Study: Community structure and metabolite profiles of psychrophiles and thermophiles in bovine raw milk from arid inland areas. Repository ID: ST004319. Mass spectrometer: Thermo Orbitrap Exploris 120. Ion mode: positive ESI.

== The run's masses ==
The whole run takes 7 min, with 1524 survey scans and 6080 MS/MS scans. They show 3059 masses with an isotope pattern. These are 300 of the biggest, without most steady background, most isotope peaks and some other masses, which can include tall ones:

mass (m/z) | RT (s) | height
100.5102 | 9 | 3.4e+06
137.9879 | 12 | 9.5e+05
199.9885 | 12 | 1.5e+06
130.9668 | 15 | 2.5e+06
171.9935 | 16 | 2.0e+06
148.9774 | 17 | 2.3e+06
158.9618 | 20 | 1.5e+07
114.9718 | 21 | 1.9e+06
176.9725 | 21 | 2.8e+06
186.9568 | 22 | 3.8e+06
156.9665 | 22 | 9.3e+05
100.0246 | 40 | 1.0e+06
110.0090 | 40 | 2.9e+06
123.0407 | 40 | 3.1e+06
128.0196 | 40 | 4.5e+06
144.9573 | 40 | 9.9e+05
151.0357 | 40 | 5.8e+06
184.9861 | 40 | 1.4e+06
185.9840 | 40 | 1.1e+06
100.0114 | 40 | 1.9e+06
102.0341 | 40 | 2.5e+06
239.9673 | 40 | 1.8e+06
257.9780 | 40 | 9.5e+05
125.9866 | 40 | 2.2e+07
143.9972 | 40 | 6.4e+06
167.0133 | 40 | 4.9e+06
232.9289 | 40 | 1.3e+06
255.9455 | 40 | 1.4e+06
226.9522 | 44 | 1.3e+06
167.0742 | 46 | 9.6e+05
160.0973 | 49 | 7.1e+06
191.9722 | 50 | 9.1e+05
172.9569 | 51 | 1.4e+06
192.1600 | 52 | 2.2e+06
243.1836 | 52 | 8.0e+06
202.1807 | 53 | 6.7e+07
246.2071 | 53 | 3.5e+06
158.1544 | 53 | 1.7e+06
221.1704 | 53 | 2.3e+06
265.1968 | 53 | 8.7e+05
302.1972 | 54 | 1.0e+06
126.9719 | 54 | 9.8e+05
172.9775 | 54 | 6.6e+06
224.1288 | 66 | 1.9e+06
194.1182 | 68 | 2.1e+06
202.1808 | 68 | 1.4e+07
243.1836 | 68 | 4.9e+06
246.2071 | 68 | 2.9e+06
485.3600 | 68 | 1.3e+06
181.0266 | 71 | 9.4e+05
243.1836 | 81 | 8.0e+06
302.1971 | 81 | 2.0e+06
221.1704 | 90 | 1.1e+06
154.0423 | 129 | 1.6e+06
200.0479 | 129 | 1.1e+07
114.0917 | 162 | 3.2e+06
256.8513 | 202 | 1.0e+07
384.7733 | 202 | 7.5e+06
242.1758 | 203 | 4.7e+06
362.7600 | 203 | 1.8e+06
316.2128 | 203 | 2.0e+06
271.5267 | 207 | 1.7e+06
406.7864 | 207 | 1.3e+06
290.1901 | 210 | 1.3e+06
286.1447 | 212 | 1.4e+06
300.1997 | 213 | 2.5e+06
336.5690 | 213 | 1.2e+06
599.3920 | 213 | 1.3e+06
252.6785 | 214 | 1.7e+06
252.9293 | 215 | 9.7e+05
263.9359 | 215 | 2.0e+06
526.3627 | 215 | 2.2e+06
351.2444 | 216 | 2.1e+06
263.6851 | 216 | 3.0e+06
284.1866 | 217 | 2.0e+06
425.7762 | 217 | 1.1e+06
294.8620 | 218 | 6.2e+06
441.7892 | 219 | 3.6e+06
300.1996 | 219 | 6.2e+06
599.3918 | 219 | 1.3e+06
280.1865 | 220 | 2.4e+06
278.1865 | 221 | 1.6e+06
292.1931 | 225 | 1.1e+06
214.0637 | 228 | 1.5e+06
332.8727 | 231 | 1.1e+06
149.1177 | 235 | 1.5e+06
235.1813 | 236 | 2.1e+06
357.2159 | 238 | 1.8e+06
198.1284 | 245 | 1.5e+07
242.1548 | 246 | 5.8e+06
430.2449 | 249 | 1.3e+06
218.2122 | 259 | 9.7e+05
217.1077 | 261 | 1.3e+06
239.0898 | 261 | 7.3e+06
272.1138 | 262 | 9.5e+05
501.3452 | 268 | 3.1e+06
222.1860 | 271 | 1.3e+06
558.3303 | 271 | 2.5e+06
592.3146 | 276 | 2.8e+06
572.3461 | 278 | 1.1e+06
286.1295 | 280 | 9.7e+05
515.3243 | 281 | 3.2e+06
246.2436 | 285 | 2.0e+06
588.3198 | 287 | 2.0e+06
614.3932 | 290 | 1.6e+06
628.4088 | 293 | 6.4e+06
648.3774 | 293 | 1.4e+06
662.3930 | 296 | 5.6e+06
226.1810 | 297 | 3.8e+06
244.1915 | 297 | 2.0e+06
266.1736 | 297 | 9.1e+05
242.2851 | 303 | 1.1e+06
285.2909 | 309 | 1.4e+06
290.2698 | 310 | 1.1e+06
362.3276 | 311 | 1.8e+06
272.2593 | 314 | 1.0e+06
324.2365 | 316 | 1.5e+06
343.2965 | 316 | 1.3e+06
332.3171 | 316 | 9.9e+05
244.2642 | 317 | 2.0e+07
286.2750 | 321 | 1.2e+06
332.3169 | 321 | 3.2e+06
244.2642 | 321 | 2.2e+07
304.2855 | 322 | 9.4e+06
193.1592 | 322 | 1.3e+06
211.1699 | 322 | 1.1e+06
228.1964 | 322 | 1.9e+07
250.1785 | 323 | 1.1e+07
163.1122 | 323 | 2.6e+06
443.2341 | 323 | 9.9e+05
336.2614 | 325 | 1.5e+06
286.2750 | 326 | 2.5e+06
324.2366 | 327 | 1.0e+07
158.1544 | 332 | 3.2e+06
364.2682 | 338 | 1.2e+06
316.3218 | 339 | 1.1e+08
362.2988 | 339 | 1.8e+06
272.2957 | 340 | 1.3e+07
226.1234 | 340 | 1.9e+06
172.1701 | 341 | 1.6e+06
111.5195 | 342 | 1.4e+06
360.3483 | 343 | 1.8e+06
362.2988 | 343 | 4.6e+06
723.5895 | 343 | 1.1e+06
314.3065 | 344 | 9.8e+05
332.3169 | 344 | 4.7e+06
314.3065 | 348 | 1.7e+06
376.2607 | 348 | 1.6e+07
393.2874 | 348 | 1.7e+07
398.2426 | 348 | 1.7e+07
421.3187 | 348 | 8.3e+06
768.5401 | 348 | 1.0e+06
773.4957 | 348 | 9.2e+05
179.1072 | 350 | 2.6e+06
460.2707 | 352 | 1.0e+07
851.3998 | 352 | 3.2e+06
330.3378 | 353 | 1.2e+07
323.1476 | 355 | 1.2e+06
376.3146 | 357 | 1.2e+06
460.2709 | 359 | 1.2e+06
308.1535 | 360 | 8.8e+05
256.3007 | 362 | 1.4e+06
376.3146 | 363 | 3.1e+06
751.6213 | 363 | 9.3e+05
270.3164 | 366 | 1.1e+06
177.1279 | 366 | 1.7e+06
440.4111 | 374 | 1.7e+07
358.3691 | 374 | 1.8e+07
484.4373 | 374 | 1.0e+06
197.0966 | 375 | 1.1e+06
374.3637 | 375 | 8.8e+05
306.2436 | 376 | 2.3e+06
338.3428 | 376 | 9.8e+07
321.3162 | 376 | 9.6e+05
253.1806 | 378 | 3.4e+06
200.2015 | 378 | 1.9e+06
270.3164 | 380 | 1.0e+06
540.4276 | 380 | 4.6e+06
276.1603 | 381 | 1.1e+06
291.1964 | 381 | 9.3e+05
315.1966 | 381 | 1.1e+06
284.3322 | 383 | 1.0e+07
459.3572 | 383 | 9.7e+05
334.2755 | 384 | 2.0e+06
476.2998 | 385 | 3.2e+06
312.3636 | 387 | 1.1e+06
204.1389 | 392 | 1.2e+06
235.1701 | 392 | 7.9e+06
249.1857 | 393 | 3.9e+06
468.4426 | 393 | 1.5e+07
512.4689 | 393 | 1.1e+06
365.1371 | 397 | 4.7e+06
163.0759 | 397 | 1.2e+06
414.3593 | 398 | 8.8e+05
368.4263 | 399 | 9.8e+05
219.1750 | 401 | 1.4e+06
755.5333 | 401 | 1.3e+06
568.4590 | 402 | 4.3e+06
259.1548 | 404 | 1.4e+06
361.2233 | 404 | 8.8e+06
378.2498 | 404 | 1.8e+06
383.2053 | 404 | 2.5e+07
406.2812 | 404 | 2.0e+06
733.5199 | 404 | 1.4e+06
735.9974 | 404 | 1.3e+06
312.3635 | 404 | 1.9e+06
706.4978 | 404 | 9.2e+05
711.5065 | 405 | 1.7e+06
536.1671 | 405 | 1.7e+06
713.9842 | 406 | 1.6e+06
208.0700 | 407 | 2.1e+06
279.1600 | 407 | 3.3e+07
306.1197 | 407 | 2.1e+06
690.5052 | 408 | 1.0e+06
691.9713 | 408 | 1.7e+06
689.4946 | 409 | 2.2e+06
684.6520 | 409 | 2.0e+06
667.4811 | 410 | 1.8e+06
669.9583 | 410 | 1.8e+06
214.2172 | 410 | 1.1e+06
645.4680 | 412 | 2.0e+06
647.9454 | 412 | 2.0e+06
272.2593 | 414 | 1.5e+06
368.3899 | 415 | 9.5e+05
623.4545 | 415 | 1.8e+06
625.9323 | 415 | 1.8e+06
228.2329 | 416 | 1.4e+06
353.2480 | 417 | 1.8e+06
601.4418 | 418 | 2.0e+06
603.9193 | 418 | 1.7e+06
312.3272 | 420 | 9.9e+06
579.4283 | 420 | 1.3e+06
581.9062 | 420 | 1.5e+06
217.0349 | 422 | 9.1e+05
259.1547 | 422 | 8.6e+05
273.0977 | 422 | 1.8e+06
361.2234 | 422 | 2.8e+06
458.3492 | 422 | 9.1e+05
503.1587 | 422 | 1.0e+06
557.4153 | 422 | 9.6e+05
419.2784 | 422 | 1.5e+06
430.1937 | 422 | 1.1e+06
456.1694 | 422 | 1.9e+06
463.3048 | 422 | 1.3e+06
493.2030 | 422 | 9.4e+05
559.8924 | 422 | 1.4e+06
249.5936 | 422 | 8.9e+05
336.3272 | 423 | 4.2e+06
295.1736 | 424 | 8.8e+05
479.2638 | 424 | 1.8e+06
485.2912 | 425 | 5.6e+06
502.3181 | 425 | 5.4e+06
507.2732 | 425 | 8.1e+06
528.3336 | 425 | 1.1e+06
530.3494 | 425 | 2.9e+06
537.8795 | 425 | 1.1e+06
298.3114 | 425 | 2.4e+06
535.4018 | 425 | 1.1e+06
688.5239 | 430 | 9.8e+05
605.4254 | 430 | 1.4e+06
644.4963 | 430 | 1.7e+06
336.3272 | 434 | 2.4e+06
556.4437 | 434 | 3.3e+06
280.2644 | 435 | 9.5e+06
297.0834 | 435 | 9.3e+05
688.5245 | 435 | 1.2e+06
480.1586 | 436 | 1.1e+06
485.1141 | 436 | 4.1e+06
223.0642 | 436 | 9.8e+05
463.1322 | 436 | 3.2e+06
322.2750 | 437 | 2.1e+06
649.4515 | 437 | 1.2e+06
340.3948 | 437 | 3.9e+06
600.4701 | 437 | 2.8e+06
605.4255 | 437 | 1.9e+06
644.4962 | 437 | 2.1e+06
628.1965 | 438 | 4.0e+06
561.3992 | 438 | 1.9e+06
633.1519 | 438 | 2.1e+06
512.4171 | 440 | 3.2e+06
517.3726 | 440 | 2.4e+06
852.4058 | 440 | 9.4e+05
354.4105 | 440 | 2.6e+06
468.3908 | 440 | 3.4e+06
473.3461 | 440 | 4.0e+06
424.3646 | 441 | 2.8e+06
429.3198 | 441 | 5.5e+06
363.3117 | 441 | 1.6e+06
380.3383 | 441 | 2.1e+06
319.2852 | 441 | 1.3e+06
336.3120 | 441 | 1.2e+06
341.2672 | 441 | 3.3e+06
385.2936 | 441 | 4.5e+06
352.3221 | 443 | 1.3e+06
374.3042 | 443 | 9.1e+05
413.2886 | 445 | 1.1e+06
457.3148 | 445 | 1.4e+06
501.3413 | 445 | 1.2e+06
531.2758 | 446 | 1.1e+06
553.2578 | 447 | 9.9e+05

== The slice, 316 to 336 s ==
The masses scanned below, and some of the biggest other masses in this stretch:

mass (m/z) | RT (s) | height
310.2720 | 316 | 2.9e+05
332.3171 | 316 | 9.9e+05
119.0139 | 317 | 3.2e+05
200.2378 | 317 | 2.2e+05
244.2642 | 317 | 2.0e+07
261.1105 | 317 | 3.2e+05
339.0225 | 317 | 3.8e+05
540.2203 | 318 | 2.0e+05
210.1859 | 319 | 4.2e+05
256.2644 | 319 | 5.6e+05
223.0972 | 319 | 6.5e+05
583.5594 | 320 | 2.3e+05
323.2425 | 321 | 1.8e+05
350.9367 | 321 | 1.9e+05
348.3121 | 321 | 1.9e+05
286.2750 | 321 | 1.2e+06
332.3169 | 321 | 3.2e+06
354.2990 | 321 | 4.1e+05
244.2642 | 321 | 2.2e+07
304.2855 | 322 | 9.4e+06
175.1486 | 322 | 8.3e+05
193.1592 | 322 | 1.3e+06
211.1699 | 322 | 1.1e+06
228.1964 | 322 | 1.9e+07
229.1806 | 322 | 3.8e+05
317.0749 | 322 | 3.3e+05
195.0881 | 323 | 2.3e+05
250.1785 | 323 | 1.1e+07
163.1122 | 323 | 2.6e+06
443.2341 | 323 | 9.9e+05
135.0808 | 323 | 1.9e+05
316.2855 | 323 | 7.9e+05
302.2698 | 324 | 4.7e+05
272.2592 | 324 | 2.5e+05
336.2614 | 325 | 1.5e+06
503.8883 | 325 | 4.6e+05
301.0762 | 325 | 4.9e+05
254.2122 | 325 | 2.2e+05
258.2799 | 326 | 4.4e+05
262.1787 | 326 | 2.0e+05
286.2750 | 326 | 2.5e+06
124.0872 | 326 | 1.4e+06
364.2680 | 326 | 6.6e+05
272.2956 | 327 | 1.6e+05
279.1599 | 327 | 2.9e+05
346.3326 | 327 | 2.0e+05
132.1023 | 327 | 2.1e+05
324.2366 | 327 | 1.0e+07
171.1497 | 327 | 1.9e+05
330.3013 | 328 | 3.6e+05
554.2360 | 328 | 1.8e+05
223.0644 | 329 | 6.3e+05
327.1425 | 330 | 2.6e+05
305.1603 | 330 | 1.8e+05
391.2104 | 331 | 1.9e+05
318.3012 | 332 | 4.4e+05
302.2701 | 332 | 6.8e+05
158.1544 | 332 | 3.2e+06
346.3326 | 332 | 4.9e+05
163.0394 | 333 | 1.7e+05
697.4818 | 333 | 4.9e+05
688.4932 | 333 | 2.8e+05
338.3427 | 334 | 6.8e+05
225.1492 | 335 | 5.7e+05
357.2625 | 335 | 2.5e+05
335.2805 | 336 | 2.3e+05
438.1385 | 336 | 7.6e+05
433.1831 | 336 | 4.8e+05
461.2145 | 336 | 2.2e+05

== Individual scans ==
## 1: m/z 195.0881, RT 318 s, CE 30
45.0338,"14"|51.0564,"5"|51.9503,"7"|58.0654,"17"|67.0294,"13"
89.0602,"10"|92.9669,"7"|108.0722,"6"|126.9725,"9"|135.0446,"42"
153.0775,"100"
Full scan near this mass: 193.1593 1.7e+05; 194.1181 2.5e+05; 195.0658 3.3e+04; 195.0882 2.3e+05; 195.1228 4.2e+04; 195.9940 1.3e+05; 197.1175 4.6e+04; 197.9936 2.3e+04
Composition C8H11N4O2+; not identified further. Confidence 0.93.
Peak formulas, by exact mass: 45.0338 C2H5O+; 58.0654 C3H8N+; 67.0294 C3H3N2+; 153.0775 C6H9N4O+

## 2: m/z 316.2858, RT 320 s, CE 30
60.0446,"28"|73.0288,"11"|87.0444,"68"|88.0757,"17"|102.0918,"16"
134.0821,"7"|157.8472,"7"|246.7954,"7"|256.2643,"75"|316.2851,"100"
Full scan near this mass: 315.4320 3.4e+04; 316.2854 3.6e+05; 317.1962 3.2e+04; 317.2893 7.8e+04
C18H38NO3+; most likely C18H37NO3 as [M+H]+. No structure assigned. Confidence 0.90.
Ranked candidates for C18H37NO3 [M+H]+: 2-[dodecyl(2-hydroxyethyl)amino]ethyl acetate, CCCCCCCCCCCCN(CCO)CCOC(C)=O 0.22; something else 0.78
Peak formulas, by exact mass: 60.0446 C2H6NO+; 73.0288 C3H5O2+; 87.0444 C4H7O2+; 88.0757 C4H10NO+; 102.0918 C5H12NO+; 134.0821 C5H12NO3+; 256.2643 C16H34NO+; 316.2851 C18H38NO3+ (precursor)

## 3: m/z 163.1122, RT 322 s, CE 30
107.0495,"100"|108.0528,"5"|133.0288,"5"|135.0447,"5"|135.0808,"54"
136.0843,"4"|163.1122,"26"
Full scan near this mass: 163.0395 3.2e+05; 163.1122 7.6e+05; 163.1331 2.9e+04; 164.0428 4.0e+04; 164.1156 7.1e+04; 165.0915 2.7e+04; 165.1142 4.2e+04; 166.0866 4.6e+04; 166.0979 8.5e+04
Composition C11H15O+; not identified further. Confidence 1.00.
Ranked candidates for C11H16O2 [M+H-H2O]+: 1-(4-ethoxyphenyl)propan-1-ol, CCOc1ccc(C(O)CC)cc1 0.18; something else 0.82
Peak formulas, by exact mass: 107.0495 C7H7O+; 135.0808 C9H11O+; 163.1122 C11H15O+ (precursor)

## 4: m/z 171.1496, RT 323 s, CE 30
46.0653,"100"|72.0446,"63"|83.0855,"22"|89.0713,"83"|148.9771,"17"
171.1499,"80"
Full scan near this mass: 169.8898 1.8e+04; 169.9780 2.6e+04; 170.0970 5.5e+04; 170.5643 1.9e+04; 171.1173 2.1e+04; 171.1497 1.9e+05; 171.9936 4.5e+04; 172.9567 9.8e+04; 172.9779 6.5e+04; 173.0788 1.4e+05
C9H18N2O, seen as [M+H]+; assigned to 3-Cyclohexyl-1,1-dimethylurea, CN(C)C(=O)NC1CCCCC1. Confidence 0.91. Likely class: Organic carbonic acids and derivatives.
Ranked candidates for C9H18N2O [M+H]+: 3-Cyclohexyl-1,1-dimethylurea, CN(C)C(=O)NC1CCCCC1 0.91; something else 0.09
Peak formulas, by exact mass: 46.0653 C2H8N+; 72.0446 C3H6NO+; 83.0855 C6H11+ (*C1CCCCC1); 89.0713 C3H9N2O+; 171.1499 C9H19N2O+ (precursor)

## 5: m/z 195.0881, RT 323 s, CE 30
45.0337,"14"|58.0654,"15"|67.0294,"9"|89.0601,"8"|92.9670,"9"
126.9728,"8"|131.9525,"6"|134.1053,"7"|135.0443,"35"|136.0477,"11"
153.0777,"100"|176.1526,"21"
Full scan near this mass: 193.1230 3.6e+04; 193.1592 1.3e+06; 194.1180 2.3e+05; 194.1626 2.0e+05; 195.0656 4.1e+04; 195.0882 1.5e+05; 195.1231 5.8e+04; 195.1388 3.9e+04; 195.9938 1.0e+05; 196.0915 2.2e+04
Composition C8H11N4O2+; not identified further. Confidence 0.93.
Peak formulas, by exact mass: 45.0337 C2H5O+; 58.0654 C3H8N+; 67.0294 C3H3N2+; 153.0777 C6H9N4O+

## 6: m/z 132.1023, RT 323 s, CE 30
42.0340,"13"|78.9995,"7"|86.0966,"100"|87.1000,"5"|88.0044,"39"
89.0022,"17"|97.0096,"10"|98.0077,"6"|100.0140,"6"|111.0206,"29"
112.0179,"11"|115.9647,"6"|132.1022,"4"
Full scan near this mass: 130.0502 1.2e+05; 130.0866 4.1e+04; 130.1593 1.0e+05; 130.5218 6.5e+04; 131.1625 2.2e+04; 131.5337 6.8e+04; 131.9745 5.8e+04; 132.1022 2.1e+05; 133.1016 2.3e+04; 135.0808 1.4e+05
C6H14NO2+; most likely C6H13NO2 as [M+H]+. No structure assigned. Confidence 0.96. Likely class: Carboxylic acids and derivatives.
Ranked candidates for C6H13NO2 [M+H]+: Leucine, CC(C)CC(N)C(=O)O 0.13; Isoleucine, CCC(C)C(N)C(=O)O 0.06; Norleucine, CCCCC(N)C(=O)O 0.04; something else 0.77
Peak formulas, by exact mass: 42.0340 C2H4N+; 86.0966 C5H12N+; 132.1022 C6H14NO2+ (precursor)

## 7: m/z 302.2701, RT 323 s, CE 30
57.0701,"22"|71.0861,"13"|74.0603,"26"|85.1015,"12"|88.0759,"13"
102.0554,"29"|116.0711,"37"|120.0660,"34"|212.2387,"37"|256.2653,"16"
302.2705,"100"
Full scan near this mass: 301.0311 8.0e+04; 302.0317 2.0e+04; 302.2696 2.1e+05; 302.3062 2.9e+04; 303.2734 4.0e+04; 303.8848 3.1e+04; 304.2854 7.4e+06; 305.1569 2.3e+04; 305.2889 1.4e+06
C17H36NO3+; most likely C17H35NO3 as [M+H]+. No structure assigned. Confidence 0.95.
Peak formulas, by exact mass: 57.0701 C4H9+; 71.0861 C5H11+; 74.0603 C3H8NO+; 85.1015 C6H13+; 88.0759 C4H10NO+; 102.0554 C4H8NO2+; 116.0711 C5H10NO2+; 120.0660 C4H10NO3+; 212.2387 C14H30N+; 302.2705 C17H36NO3+ (precursor)

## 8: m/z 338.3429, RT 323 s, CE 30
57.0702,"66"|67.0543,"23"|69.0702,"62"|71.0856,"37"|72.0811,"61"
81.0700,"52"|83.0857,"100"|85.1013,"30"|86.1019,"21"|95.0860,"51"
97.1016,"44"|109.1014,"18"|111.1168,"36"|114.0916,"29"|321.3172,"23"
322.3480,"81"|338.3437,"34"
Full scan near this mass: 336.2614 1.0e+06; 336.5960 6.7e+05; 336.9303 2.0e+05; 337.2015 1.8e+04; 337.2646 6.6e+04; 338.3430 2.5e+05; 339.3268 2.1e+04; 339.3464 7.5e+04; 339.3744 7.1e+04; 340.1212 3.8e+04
Composition C22H44NO+; not identified further. Confidence 1.00.
Peak formulas, by exact mass: 57.0702 C4H9+; 67.0543 C5H7+; 69.0702 C5H9+; 71.0856 C5H11+; 72.0811 C4H10N+; 81.0700 C6H9+; 83.0857 C6H11+; 85.1013 C6H13+; 95.0860 C7H11+; 97.1016 C7H13+; 109.1014 C8H13+; 111.1168 C8H15+; 114.0916 C6H12NO+; 321.3172 C22H41O+; 338.3437 C22H44NO+ (precursor)

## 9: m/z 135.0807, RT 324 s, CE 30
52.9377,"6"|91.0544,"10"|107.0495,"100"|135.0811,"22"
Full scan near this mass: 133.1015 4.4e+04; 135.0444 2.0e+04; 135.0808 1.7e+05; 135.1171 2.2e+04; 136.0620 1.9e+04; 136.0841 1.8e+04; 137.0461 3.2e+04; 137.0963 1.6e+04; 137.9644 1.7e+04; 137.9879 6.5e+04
C9H11O+; most likely C9H10O as [M+H]+. No structure assigned. Confidence 0.83.
Ranked candidates for C9H10O [M+H]+: Chavicol, C=CCc1ccc(O)cc1 0.18; Chromane, c1ccc2c(c1)CCCO2 0.04; something else 0.78
Peak formulas, by exact mass: 91.0544 C7H7+; 107.0495 C7H7O+; 135.0811 C9H11O+ (precursor)

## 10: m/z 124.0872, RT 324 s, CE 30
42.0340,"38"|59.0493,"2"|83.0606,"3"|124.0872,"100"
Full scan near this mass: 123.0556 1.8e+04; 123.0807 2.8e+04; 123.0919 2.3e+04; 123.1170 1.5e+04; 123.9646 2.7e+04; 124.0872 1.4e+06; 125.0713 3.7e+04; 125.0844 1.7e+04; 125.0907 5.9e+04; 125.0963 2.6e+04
C6H10N3+; most likely C6H9N3 as [M+H]+. No structure assigned. Confidence 0.92.
Ranked candidates for C6H9N3 [M+H]+: 2,4,6-trimethyl-1,3,5-triazine, Cc1nc(C)nc(C)n1 0.43; 3,3'-Iminobispropanenitrile, N#CCCNCCC#N 0.10; 2,5-dimethylpyrimidin-4-amine, Cc1ncc(C)c(N)n1 0.03; something else 0.44
Peak formulas, by exact mass: 42.0340 C2H4N+; 83.0606 C4H7N2+; 124.0872 C6H10N3+ (precursor)

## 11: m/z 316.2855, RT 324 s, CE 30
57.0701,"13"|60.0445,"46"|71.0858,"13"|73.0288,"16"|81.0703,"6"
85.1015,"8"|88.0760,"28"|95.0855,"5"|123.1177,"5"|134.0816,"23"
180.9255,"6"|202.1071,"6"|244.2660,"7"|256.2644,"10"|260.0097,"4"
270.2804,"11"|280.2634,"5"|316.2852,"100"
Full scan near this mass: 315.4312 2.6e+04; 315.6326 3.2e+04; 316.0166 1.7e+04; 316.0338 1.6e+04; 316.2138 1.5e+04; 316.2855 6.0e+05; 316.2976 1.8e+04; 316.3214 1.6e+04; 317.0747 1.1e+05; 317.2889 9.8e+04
Composition C18H38NO3+; not identified further. Confidence 0.99.
Ranked candidates for C18H37NO3 [M+H]+: CCCCCCCCCCCCCCCNC(CO)C(=O)O 0.10; something else 0.90
Peak formulas, by exact mass: 57.0701 C4H9+; 60.0445 C2H6NO+; 71.0858 C5H11+; 73.0288 C3H5O2+; 81.0703 C6H9+; 85.1015 C6H13+; 88.0760 C4H10NO+; 95.0855 C7H11+; 123.1177 C9H15+; 134.0816 C5H12NO3+; 256.2644 C16H34NO+; 270.2804 C17H36NO+; 316.2852 C18H38NO3+ (precursor)

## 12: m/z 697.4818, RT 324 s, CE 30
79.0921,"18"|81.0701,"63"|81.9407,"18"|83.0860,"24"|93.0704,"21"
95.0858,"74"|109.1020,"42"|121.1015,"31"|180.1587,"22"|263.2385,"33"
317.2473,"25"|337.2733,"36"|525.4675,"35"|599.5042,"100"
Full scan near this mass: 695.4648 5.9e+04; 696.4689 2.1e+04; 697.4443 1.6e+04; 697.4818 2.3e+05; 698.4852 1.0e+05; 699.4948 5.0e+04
C39H70O8P+; most likely C39H69O8P as [M+H]+. No structure assigned. Confidence 0.93. Likely class: Glycerophospholipids.
Peak formulas, by exact mass: 81.0701 C6H9+; 83.0860 C6H11+; 93.0704 C7H9+; 95.0858 C7H11+; 109.1020 C8H13+; 121.1015 C9H13+; 263.2385 C18H31O+; 525.4675 C36H61O2+; 599.5042 C39H67O4+

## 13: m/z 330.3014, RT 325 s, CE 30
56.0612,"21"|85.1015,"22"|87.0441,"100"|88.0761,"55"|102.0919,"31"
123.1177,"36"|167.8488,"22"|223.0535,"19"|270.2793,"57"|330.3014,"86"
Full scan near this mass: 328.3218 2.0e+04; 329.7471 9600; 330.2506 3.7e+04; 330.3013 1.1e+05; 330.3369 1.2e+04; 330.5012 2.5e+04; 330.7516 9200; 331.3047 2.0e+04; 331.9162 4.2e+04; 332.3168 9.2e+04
Composition C19H40NO3+; not identified further. Confidence 0.98.
Ranked candidates for C19H39NO3 [M+H]+: CCCCCCCCCCCCCN(CCO)CCOC(C)=O (in silico) 0.14; something else 0.86
Peak formulas, by exact mass: 85.1015 C6H13+; 87.0441 C4H7O2+; 88.0761 C4H10NO+; 102.0919 C5H12NO+; 123.1177 C9H15+; 270.2793 C17H36NO+; 330.3014 C19H40NO3+ (precursor)

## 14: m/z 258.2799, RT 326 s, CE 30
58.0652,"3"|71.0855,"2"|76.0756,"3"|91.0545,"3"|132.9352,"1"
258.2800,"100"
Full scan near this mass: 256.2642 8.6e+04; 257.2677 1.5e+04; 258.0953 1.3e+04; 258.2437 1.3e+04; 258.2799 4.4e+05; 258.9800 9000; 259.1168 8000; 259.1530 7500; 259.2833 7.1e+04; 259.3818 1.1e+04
Composition C16H36NO+; not identified further. Confidence 0.99.
Peak formulas, by exact mass: 58.0652 C3H8N+; 71.0855 C5H11+; 76.0756 C3H10NO+; 258.2800 C16H36NO+ (precursor)

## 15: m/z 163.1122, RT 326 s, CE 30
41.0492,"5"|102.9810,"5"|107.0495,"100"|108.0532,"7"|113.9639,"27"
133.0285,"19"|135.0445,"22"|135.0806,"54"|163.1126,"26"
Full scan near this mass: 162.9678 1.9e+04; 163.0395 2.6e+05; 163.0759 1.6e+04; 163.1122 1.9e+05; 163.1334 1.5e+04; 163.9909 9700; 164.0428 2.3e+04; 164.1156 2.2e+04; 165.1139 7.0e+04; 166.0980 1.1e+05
Composition C11H15O+; not identified further. Confidence 0.98.
Peak formulas, by exact mass: 107.0495 C7H7O+; 135.0806 C9H11O+; 163.1126 C11H15O+ (precursor)

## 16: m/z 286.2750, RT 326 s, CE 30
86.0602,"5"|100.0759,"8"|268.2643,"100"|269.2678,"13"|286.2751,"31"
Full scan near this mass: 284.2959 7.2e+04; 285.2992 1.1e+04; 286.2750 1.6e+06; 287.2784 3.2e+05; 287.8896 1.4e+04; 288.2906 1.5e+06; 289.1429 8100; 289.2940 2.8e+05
C17H36NO2+; most likely C17H35NO2 as [M+H]+. No structure assigned. Confidence 0.88.
Peak formulas, by exact mass: 86.0602 C4H8NO+; 100.0759 C5H10NO+; 268.2643 C17H34NO+; 286.2751 C17H36NO2+ (precursor)

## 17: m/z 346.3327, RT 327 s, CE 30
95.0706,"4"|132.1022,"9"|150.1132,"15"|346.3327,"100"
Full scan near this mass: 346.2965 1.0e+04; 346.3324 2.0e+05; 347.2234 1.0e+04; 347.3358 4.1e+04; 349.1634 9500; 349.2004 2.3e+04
Composition C20H44NO3+; not identified further. Confidence 0.99.
Peak formulas, by exact mass: 132.1022 C6H14NO2+; 150.1132 C6H16NO3+; 346.3327 C20H44NO3+ (precursor)

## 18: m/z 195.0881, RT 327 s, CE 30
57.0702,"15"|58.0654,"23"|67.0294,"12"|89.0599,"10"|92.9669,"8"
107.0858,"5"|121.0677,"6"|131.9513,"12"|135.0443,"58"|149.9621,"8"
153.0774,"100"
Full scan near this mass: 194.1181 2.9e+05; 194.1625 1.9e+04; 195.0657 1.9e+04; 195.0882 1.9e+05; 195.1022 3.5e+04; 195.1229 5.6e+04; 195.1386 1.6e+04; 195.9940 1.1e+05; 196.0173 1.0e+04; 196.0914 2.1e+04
Composition C8H11N4O2+; not identified further. Confidence 0.93.
Peak formulas, by exact mass: 57.0702 C4H9+; 58.0654 C3H8N+; 67.0294 C3H3N2+; 153.0774 C6H9N4O+

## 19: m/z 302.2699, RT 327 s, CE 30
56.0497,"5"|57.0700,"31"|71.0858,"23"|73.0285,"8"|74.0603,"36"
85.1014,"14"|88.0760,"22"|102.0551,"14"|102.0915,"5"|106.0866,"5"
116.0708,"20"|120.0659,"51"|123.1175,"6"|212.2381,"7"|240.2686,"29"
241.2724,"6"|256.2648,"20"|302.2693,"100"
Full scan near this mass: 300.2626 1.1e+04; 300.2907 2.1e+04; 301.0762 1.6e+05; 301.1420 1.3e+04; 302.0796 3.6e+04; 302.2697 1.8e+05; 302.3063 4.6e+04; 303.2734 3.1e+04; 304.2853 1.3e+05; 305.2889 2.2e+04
C17H36NO3+; most likely C17H35NO3 as [M+H]+. No structure assigned. Confidence 0.92.
Peak formulas, by exact mass: 56.0497 C3H6N+; 57.0700 C4H9+; 71.0858 C5H11+; 73.0285 C3H5O2+; 74.0603 C3H8NO+; 85.1014 C6H13+; 88.0760 C4H10NO+; 102.0551 C4H8NO2+; 102.0915 C5H12NO+; 106.0866 C4H12NO2+; 116.0708 C5H10NO2+; 120.0659 C4H10NO3+; 123.1175 C9H15+; 212.2381 C14H30N+; 240.2686 C16H34N+; 256.2648 C16H34NO+; 302.2693 C17H36NO3+ (precursor)

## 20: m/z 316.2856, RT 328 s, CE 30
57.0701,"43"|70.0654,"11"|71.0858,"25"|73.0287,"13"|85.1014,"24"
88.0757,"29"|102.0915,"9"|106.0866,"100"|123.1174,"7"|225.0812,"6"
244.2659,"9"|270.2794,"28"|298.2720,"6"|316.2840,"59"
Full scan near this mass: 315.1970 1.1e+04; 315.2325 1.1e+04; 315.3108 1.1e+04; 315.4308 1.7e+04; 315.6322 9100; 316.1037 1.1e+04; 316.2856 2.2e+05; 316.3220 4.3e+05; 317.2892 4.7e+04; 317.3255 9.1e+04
Composition C18H38NO3+; not identified further. Confidence 1.00.
Ranked candidates for C18H37NO3 [M+H]+: N,N-bis(2-hydroxyethyl)tetradecanamide, CCCCCCCCCCCCCC(=O)N(CCO)CCO 0.24; something else 0.76
Peak formulas, by exact mass: 57.0701 C4H9+; 70.0654 C4H8N+; 71.0858 C5H11+; 73.0287 C3H5O2+; 85.1014 C6H13+; 88.0757 C4H10NO+; 102.0915 C5H12NO+; 106.0866 C4H12NO2+; 123.1174 C9H15+; 270.2794 C17H36NO+; 316.2840 C18H38NO3+ (precursor)

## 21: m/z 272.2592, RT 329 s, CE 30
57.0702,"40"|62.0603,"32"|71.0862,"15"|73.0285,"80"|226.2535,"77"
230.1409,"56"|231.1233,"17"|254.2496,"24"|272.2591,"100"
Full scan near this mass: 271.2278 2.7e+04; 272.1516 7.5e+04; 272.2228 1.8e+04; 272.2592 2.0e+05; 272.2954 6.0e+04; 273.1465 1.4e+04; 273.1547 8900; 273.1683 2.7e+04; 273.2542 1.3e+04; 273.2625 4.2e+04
Fragments are those of a N-acylethanolamine. Mass fits NAE 14:0, C16H33NO2, as [M+H]+.
Peak formulas, by exact mass: 57.0702 C4H9+; 62.0603 C2H8NO+; 71.0862 C5H11+; 73.0285 C3H5O2+; 226.2535 C15H32N+; 254.2496 C16H32NO+; 272.2591 C16H34NO2+ (precursor)

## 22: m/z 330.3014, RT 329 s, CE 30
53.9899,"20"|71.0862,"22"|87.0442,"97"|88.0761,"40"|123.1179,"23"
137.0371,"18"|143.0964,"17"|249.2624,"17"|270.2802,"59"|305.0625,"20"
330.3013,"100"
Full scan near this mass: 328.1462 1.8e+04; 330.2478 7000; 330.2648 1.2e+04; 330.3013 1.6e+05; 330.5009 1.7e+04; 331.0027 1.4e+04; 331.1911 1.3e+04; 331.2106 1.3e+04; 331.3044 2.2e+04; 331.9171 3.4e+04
Composition C19H40NO3+; not identified further. Confidence 0.98.
Ranked candidates for C19H39NO3 [M+H]+: CCCCCCCCCCCCCN(CCO)CCOC(C)=O (in silico) 0.14; something else 0.86
Peak formulas, by exact mass: 71.0862 C5H11+; 87.0442 C4H7O2+; 88.0761 C4H10NO+; 123.1179 C9H15+; 270.2802 C17H36NO+; 330.3013 C19H40NO3+ (precursor)

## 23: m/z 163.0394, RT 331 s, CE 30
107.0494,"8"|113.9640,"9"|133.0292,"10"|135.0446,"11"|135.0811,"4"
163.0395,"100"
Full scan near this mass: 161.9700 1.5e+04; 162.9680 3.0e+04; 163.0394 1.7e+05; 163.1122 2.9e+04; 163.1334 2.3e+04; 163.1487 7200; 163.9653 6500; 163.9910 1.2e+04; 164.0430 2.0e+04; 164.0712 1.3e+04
Composition C9H7O3+; not identified further. Confidence 1.00.
Peak formulas, by exact mass: 107.0494 C7H7O+; 133.0292 C8H5O2+; 135.0446 C8H7O2+; 163.0395 C9H7O3+ (precursor)

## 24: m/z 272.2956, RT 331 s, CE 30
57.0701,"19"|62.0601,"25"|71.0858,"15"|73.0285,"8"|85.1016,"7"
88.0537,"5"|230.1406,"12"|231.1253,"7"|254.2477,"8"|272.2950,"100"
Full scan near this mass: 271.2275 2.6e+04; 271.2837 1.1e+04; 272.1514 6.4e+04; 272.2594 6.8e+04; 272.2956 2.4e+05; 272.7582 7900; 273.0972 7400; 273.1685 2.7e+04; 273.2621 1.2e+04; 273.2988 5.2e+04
C17H38NO+; most likely C17H37NO as [M+H]+. No structure assigned. Confidence 0.98.
Ranked candidates for C17H37NO [M+H]+: CCCCCCCCCCCCCC(C)NCCO (in silico) 0.17; something else 0.83
Peak formulas, by exact mass: 57.0701 C4H9+; 62.0601 C2H8NO+; 71.0858 C5H11+; 85.1016 C6H13+; 272.2950 C17H38NO+ (precursor)

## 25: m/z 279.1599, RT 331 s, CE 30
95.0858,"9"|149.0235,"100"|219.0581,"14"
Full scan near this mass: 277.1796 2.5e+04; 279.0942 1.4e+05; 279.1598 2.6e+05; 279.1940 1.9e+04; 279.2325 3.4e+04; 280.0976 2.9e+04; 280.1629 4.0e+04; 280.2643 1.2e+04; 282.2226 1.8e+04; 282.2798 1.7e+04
Composition C16H23O4+; not identified further. Confidence 1.00. Likely class: Benzene and substituted derivatives.
Peak formulas, by exact mass: 95.0858 C7H11+; 149.0235 C8H5O3+

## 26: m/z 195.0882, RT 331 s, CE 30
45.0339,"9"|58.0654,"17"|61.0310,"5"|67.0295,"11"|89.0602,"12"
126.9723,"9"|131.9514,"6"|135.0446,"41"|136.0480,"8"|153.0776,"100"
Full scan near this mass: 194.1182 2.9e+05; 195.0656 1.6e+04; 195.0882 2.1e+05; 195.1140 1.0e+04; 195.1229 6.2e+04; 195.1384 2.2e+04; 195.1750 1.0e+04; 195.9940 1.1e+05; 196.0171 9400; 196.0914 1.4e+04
Composition C8H11N4O2+; not identified further. Confidence 0.93.
Peak formulas, by exact mass: 45.0339 C2H5O+; 58.0654 C3H8N+; 67.0295 C3H3N2+; 153.0776 C6H9N4O+

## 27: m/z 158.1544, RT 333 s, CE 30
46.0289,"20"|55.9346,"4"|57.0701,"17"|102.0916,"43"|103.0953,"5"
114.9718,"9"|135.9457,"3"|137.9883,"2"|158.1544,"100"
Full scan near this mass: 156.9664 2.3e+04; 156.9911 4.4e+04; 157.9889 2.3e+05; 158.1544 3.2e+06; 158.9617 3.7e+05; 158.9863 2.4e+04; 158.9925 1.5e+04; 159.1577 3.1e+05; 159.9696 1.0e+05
C9H20NO+; most likely C9H19NO as [M+H]+. No structure assigned. Confidence 0.95.
Peak formulas, by exact mass: 46.0289 CH4NO+; 57.0701 C4H9+; 102.0916 C5H12NO+; 158.1544 C9H20NO+ (precursor)

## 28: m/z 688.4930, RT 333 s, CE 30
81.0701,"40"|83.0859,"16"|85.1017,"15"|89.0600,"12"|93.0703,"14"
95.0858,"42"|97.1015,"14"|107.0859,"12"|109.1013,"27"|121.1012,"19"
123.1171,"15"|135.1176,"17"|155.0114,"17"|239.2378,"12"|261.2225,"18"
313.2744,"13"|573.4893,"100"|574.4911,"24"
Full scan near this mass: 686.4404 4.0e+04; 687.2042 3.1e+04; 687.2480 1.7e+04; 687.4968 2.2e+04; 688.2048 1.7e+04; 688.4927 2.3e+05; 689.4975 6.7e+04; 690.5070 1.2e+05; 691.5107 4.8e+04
Composition C37H71NO8P+; not identified further. Confidence 0.97. Likely class: Glycerophospholipids.
Peak formulas, by exact mass: 81.0701 C6H9+; 83.0859 C6H11+; 85.1017 C6H13+; 93.0703 C7H9+; 95.0858 C7H11+; 97.1015 C7H13+; 107.0859 C8H11+; 109.1013 C8H13+; 121.1012 C9H13+; 123.1171 C9H15+; 135.1176 C10H15+; 155.0114 C3H8O5P+; 239.2378 C16H31O+; 261.2225 C18H29O+; 313.2744 C19H37O3+

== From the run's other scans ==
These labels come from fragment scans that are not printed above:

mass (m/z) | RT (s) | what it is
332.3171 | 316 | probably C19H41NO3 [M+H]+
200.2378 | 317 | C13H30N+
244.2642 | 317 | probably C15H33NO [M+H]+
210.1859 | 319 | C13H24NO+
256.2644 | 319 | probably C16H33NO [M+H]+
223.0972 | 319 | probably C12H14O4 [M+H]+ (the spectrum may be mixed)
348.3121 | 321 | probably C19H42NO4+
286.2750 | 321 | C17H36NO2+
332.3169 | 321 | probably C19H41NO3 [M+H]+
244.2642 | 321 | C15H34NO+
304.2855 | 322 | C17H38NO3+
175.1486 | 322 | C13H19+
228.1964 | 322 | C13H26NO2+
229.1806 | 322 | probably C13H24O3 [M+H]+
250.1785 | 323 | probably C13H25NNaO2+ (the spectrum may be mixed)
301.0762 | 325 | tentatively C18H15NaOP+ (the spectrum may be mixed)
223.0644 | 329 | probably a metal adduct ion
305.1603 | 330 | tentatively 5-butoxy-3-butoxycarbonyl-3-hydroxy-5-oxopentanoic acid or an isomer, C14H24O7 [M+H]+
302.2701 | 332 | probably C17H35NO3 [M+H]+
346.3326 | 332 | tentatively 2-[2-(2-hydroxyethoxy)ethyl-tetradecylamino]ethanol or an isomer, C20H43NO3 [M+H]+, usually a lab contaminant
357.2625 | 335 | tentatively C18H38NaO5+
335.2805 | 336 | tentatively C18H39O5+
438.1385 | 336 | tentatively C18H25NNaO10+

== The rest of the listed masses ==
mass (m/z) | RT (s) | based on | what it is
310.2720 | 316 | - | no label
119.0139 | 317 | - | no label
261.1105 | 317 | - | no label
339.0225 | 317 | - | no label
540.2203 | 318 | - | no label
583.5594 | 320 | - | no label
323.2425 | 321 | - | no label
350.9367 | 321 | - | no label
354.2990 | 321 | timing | probably [M+Na]+ of the molecule that gives 332.3169 (C19H41NO3)
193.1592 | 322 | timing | probably [M+H-2H2O]+ of the molecule that gives 229.1806 (C13H24O3)
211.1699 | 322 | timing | probably [M+H-H2O]+ of the molecule that gives 229.1806 (C13H24O3)
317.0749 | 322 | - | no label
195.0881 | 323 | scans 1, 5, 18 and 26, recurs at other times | C8H11N4O2+ (perhaps background, or a peak's tail)
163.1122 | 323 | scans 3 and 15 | C11H15O+
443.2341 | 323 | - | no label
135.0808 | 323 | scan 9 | probably C9H10O [M+H]+
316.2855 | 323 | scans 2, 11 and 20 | probably C18H37NO3 [M+H]+
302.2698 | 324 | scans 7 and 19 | probably C17H35NO3 [M+H]+
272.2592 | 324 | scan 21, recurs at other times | NAE 14:0, C16H33NO2 [M+H]+ (perhaps background, or a peak's tail)
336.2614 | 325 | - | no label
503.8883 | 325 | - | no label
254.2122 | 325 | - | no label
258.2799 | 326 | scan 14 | C16H36NO+
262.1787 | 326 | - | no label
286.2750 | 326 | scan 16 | probably C17H35NO2 [M+H]+
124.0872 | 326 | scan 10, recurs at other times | probably C6H9N3 [M+H]+ (perhaps background, or a peak's tail)
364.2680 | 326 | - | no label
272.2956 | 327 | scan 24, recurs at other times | probably C17H37NO [M+H]+ (perhaps background, or a peak's tail)
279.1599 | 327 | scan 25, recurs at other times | C16H23O4+ (perhaps background, or a peak's tail)
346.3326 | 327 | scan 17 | C20H44NO3+
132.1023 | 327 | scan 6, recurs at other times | probably C6H13NO2 [M+H]+ (perhaps background, or a peak's tail)
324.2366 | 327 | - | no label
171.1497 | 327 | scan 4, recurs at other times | 3-Cyclohexyl-1,1-dimethylurea, C9H18N2O [M+H]+ (perhaps background, or a peak's tail)
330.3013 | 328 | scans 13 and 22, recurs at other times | C19H40NO3+ (perhaps background, or a peak's tail)
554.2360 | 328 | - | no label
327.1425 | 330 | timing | probably [M+Na]+ of the molecule that gives 305.1603 (C14H24O7)
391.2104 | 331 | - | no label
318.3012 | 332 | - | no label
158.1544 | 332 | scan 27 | probably C9H19NO [M+H]+
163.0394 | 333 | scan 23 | C9H7O3+
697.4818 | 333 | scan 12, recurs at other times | probably C39H69O8P [M+H]+ (perhaps background, or a peak's tail)
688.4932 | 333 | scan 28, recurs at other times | C37H71NO8P+ (perhaps background, or a peak's tail)
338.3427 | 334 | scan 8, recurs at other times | C22H44NO+ (perhaps background, or a peak's tail)
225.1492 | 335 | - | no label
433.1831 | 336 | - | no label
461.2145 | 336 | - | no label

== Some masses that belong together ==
- At 321 s, 2 masses probably come from one molecule, C19H41NO3: 332.3169 [M+H]+ and 354.2990 [M+Na]+.
- At 322 s, 3 masses probably come from one molecule, C13H24O3: 229.1806 [M+H]+, 211.1699 [M+H-H2O]+ and 193.1592 [M+H-2H2O]+.
- At 330 s, 2 masses probably come from one molecule, tentatively 5-butoxy-3-butoxycarbonyl-3-hydroxy-5-oxopentanoic acid or an isomer (C14H24O7): 305.1603 [M+H]+ and 327.1425 [M+Na]+.